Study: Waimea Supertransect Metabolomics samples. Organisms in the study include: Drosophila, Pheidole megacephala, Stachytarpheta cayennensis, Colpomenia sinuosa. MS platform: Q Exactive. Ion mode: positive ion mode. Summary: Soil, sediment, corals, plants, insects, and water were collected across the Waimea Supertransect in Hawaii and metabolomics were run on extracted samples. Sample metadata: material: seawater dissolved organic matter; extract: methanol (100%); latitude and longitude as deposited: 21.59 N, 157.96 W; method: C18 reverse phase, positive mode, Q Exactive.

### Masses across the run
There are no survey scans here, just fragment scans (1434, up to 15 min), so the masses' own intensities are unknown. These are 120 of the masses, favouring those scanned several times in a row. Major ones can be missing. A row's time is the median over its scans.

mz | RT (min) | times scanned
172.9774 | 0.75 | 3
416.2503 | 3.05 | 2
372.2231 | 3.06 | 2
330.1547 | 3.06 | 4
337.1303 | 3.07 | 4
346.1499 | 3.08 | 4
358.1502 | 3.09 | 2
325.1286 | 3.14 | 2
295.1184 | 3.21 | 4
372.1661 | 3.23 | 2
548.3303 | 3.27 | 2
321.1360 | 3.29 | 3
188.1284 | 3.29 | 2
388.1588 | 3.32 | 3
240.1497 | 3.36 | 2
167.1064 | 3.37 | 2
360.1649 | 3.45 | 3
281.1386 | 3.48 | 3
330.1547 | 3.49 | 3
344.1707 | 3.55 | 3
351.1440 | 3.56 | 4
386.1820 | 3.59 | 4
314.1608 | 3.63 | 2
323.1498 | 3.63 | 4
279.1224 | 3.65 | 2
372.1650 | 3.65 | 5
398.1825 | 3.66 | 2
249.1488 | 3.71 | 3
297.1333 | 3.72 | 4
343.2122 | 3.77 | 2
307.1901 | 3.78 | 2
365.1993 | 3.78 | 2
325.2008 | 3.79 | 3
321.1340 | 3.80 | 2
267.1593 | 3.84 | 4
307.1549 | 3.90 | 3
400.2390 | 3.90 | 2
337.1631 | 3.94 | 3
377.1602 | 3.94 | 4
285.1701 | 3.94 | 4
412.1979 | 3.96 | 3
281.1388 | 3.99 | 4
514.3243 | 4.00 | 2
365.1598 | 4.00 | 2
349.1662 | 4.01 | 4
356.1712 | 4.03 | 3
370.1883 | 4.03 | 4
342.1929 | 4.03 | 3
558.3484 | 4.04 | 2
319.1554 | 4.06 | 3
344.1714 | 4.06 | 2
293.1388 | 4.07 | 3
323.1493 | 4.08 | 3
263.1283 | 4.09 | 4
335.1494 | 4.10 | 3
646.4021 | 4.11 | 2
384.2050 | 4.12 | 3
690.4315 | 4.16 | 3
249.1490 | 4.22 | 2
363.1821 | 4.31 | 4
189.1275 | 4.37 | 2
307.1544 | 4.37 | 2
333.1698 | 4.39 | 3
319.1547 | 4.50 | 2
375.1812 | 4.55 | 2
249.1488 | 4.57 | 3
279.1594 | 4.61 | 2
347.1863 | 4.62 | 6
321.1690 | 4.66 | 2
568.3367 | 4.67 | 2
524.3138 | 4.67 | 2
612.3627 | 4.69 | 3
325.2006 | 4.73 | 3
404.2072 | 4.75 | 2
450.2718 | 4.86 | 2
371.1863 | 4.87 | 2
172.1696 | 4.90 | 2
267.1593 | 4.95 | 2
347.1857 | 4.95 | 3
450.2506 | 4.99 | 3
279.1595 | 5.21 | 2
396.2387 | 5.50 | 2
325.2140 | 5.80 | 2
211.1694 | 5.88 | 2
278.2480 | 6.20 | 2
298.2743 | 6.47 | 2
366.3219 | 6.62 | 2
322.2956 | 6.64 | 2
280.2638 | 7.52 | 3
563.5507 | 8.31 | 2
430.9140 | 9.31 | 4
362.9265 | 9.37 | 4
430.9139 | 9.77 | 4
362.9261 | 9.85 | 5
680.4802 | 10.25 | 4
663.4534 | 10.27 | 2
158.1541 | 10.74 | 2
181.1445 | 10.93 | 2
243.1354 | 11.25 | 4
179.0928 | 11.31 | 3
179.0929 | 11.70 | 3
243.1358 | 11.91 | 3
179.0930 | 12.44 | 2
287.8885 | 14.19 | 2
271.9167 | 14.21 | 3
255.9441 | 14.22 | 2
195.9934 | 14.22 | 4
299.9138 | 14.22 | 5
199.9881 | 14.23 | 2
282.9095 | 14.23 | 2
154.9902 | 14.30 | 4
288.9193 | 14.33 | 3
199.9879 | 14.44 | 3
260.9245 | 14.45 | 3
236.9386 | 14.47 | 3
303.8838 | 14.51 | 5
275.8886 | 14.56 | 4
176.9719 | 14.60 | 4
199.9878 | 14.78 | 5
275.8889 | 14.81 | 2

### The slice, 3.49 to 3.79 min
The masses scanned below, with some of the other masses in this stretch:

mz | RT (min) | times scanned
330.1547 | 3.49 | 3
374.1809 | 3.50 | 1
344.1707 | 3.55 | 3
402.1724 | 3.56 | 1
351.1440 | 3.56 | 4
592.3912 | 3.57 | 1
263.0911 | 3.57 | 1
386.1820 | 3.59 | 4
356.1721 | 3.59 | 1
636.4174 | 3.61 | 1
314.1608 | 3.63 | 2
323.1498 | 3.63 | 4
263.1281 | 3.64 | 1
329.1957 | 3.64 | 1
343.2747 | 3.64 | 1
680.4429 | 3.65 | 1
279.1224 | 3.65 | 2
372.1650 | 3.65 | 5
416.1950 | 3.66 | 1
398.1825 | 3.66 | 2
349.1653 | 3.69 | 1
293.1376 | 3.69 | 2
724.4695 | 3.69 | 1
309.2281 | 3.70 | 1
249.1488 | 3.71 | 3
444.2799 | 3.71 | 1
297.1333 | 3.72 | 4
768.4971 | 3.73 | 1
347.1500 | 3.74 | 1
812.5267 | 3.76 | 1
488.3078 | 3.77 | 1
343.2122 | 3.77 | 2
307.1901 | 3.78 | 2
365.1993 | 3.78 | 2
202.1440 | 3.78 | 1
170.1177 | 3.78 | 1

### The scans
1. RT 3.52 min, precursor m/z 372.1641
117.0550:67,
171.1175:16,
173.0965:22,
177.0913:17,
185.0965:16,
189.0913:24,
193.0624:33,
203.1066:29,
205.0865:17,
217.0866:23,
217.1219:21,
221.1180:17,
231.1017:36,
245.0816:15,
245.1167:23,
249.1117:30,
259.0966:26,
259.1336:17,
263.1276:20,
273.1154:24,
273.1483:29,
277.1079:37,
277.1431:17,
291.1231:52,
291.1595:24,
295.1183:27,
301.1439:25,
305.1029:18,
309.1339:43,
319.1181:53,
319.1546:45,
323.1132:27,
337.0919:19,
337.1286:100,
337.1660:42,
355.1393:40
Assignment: C17H26NO8+; most likely C17H22O8 as [M+NH4]+. No structure assigned.

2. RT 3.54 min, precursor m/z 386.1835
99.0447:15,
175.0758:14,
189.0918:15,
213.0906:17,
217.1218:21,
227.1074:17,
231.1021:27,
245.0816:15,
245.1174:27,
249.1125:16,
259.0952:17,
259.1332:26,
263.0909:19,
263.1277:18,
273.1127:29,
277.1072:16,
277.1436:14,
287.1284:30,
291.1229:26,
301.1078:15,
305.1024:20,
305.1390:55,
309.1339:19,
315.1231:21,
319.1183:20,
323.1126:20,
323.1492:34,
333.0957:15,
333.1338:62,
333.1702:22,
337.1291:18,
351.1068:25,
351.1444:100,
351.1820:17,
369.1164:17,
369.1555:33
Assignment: C18H28NO8+; most likely C18H24O8 as [M+NH4]+. No structure assigned.

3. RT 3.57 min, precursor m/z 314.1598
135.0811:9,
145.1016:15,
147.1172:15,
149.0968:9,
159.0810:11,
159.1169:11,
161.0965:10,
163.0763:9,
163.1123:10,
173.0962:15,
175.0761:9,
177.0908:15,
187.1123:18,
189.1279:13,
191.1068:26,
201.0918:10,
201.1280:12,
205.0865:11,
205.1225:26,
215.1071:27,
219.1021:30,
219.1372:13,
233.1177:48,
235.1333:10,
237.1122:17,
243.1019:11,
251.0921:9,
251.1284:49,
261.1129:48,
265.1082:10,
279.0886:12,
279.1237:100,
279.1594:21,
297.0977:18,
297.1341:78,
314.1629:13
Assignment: C15H24NO6+; most likely C15H20O6 as [M+NH4]+. No structure assigned.

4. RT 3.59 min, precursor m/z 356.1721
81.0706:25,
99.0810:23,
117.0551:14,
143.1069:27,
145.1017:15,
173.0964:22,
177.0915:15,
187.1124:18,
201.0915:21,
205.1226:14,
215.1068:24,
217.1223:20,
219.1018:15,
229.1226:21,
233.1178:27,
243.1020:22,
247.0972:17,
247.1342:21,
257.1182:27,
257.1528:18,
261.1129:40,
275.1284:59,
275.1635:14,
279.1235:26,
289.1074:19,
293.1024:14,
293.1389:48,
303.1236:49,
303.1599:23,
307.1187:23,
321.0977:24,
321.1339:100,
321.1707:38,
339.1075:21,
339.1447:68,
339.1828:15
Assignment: C17H26NO7+; most likely C17H22O7 as [M+NH4]+. No structure assigned.

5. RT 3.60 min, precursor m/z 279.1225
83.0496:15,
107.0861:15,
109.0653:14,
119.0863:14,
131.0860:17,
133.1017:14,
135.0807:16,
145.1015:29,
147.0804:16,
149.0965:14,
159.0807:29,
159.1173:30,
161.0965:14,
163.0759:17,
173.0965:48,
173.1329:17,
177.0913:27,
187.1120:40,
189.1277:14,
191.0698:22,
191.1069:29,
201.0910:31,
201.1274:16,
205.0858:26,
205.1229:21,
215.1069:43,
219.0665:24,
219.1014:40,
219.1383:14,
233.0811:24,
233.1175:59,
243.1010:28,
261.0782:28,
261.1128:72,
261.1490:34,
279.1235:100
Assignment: The ion is C15H19O5+.

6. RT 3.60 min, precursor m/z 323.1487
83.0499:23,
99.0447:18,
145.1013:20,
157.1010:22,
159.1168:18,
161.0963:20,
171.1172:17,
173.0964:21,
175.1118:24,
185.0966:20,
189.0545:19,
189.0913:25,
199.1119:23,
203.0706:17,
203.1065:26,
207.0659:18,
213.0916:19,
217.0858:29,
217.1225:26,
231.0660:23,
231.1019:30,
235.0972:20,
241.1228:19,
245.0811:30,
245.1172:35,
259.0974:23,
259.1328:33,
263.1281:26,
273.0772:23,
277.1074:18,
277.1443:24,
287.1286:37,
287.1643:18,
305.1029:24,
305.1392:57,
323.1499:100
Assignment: The ion is C17H23O6+.

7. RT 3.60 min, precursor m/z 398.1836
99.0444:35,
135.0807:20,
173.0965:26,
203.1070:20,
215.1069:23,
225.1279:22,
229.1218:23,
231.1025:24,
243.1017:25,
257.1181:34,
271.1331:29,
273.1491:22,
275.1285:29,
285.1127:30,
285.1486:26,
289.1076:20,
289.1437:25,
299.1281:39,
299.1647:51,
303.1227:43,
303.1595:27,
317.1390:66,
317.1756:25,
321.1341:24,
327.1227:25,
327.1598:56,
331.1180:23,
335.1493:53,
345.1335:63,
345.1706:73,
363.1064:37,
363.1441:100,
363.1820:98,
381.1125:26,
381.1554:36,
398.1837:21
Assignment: C19H28NO8+; most likely C19H24O8 as [M+NH4]+. No structure assigned.

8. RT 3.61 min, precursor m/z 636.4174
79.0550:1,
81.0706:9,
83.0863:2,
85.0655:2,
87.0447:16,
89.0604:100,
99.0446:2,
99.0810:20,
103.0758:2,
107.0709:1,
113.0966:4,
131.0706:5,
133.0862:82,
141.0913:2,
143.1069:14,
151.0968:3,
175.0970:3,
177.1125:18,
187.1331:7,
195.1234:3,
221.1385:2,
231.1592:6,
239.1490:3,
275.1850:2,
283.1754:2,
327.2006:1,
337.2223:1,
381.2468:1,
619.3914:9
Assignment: C28H62NO14+; most likely C28H58O14 as [M+NH4]+. No structure assigned.

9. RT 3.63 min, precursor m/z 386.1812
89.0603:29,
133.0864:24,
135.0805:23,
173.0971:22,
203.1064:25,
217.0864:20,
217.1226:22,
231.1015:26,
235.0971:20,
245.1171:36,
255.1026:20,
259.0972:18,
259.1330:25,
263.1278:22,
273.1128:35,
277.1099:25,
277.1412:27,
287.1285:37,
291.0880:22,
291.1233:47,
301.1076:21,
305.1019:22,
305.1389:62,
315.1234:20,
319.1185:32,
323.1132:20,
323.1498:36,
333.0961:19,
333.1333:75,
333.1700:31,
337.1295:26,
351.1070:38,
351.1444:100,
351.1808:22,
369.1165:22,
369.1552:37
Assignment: C18H28NO8+; most likely C18H24O8 as [M+NH4]+. No structure assigned.

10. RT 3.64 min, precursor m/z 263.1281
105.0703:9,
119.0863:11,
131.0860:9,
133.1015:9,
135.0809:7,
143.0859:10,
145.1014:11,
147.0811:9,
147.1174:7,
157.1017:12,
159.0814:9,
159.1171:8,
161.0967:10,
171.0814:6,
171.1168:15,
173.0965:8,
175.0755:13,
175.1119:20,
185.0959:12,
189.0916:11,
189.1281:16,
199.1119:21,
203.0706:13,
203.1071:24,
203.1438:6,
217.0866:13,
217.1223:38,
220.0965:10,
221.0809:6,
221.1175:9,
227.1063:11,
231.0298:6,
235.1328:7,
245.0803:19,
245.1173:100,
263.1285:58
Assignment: The ion is C15H19O4+.

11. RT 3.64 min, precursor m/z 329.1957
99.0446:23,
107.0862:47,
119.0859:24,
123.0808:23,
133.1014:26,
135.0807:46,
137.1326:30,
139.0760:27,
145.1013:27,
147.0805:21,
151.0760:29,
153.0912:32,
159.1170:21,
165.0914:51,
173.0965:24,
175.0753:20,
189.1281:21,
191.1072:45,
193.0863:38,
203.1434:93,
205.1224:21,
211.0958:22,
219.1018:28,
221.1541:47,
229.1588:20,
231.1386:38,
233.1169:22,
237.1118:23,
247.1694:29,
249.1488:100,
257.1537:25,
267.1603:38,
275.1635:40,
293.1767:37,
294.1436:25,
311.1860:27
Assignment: C17H29O6+; most likely C17H28O6 as [M+H]+. No structure assigned.

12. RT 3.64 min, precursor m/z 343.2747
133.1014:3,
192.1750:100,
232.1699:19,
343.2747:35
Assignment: C22H35N2O+; most likely C22H34N2O as [M+H]+. No structure assigned.

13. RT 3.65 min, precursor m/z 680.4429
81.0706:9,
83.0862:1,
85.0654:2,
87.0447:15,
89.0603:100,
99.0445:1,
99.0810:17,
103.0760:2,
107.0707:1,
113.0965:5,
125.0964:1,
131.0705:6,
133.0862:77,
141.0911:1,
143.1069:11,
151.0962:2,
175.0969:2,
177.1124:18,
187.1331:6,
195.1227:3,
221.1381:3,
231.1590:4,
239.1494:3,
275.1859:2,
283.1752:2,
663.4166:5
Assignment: [M+NH4]+ of C30H62O15; a weak lead is OCCOCCOCCOCCOCCOCCOCCCCOCCOCCOCCOCCOCCOCCOCCO or something close to it.

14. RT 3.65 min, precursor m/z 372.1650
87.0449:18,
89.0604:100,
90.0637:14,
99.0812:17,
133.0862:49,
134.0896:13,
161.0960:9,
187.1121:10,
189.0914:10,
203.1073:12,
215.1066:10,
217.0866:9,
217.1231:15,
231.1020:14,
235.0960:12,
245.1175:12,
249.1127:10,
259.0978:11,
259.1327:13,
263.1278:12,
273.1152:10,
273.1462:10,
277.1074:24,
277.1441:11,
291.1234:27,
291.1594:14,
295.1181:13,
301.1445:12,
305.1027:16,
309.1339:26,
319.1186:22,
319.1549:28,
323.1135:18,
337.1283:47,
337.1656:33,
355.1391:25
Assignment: C17H26NO8+; most likely C17H22O8 as [M+NH4]+. No structure assigned.

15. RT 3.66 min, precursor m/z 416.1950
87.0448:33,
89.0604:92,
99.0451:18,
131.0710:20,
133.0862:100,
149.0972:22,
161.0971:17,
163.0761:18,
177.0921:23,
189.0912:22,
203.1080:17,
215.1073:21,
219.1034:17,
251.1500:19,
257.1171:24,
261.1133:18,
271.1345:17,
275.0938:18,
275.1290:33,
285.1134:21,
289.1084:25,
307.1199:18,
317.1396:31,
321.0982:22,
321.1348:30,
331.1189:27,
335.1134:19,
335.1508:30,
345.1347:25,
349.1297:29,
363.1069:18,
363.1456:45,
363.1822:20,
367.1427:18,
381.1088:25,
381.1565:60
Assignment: C19H30NO9+; most likely C19H26O9 as [M+NH4]+. No structure assigned.

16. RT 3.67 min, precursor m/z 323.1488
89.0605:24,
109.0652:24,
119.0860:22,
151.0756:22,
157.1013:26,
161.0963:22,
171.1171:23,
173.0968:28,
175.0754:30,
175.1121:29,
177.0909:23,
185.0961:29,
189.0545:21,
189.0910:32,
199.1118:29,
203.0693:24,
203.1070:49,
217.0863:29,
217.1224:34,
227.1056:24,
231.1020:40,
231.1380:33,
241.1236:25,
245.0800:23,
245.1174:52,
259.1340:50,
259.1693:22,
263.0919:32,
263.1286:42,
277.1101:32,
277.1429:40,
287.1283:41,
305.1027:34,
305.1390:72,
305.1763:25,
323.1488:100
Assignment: The ion is C17H23O6+.

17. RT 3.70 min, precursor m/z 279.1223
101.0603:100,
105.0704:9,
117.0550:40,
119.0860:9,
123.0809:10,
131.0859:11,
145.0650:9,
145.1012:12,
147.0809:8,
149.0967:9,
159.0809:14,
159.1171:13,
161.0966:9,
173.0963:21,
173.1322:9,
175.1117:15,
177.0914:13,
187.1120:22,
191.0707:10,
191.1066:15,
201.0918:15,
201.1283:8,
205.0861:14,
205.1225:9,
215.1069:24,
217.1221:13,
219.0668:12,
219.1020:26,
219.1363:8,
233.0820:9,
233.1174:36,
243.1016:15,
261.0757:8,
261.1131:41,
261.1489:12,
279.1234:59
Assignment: The ion is C15H19O5+.

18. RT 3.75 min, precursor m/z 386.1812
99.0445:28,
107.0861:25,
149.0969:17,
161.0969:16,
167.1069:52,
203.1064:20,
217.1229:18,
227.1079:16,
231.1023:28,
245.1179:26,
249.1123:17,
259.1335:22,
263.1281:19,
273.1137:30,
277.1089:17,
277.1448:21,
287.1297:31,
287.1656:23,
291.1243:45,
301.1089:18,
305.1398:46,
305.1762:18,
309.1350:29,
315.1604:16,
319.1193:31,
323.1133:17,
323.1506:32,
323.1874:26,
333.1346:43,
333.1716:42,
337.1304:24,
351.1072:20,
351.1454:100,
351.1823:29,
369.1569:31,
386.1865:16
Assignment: C18H28NO8+; most likely C18H24O8 as [M+NH4]+. No structure assigned.

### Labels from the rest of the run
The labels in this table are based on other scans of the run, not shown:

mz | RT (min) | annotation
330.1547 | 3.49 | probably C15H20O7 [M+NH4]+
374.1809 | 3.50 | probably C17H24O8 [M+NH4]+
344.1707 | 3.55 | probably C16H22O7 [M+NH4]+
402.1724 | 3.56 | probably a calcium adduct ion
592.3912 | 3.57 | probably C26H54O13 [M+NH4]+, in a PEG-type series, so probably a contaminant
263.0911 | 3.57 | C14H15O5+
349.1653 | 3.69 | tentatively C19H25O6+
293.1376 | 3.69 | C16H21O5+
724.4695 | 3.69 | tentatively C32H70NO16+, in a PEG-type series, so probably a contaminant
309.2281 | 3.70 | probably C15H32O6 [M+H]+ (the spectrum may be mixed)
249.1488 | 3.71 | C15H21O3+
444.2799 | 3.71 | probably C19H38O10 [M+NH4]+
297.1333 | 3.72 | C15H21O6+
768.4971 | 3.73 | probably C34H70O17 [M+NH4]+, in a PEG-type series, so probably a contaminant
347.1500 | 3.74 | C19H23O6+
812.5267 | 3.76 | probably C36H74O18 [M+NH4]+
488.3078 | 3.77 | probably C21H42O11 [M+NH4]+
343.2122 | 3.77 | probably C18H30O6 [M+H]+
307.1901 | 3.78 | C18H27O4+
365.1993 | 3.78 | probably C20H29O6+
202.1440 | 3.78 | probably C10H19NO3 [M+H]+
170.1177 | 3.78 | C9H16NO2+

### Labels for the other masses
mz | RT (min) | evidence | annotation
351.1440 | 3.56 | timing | probably [M+H-H2O]+ of the molecule that gives 386.1820 (C18H24O8)
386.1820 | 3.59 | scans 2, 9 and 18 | probably C18H24O8 [M+NH4]+
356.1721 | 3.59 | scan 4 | probably C17H22O7 [M+NH4]+
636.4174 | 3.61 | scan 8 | probably C28H58O14 [M+NH4]+, in a PEG-type series, so probably a contaminant
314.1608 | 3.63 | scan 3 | probably C15H20O6 [M+NH4]+
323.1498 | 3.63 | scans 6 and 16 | C17H23O6+
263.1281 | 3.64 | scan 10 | C15H19O4+
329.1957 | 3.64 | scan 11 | probably C17H28O6 [M+H]+
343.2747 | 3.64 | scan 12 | probably C22H34N2O [M+H]+
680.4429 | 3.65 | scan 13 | tentatively OCCOCCOCCOCCOCCOCCOCCCCOCCOCCOCCOCCOCCOCCOCCO or an isomer, C30H62O15 [M+NH4]+, usually a lab contaminant
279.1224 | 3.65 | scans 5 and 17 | C15H19O5+
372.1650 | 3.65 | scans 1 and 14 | probably C17H22O8 [M+NH4]+
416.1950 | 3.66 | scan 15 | probably C19H26O9 [M+NH4]+
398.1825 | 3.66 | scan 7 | probably C19H24O8 [M+NH4]+

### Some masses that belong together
- At 3.59 min, 2 masses probably come from one molecule, C18H24O8: 386.1820 [M+NH4]+ and 351.1440 [M+H-H2O]+.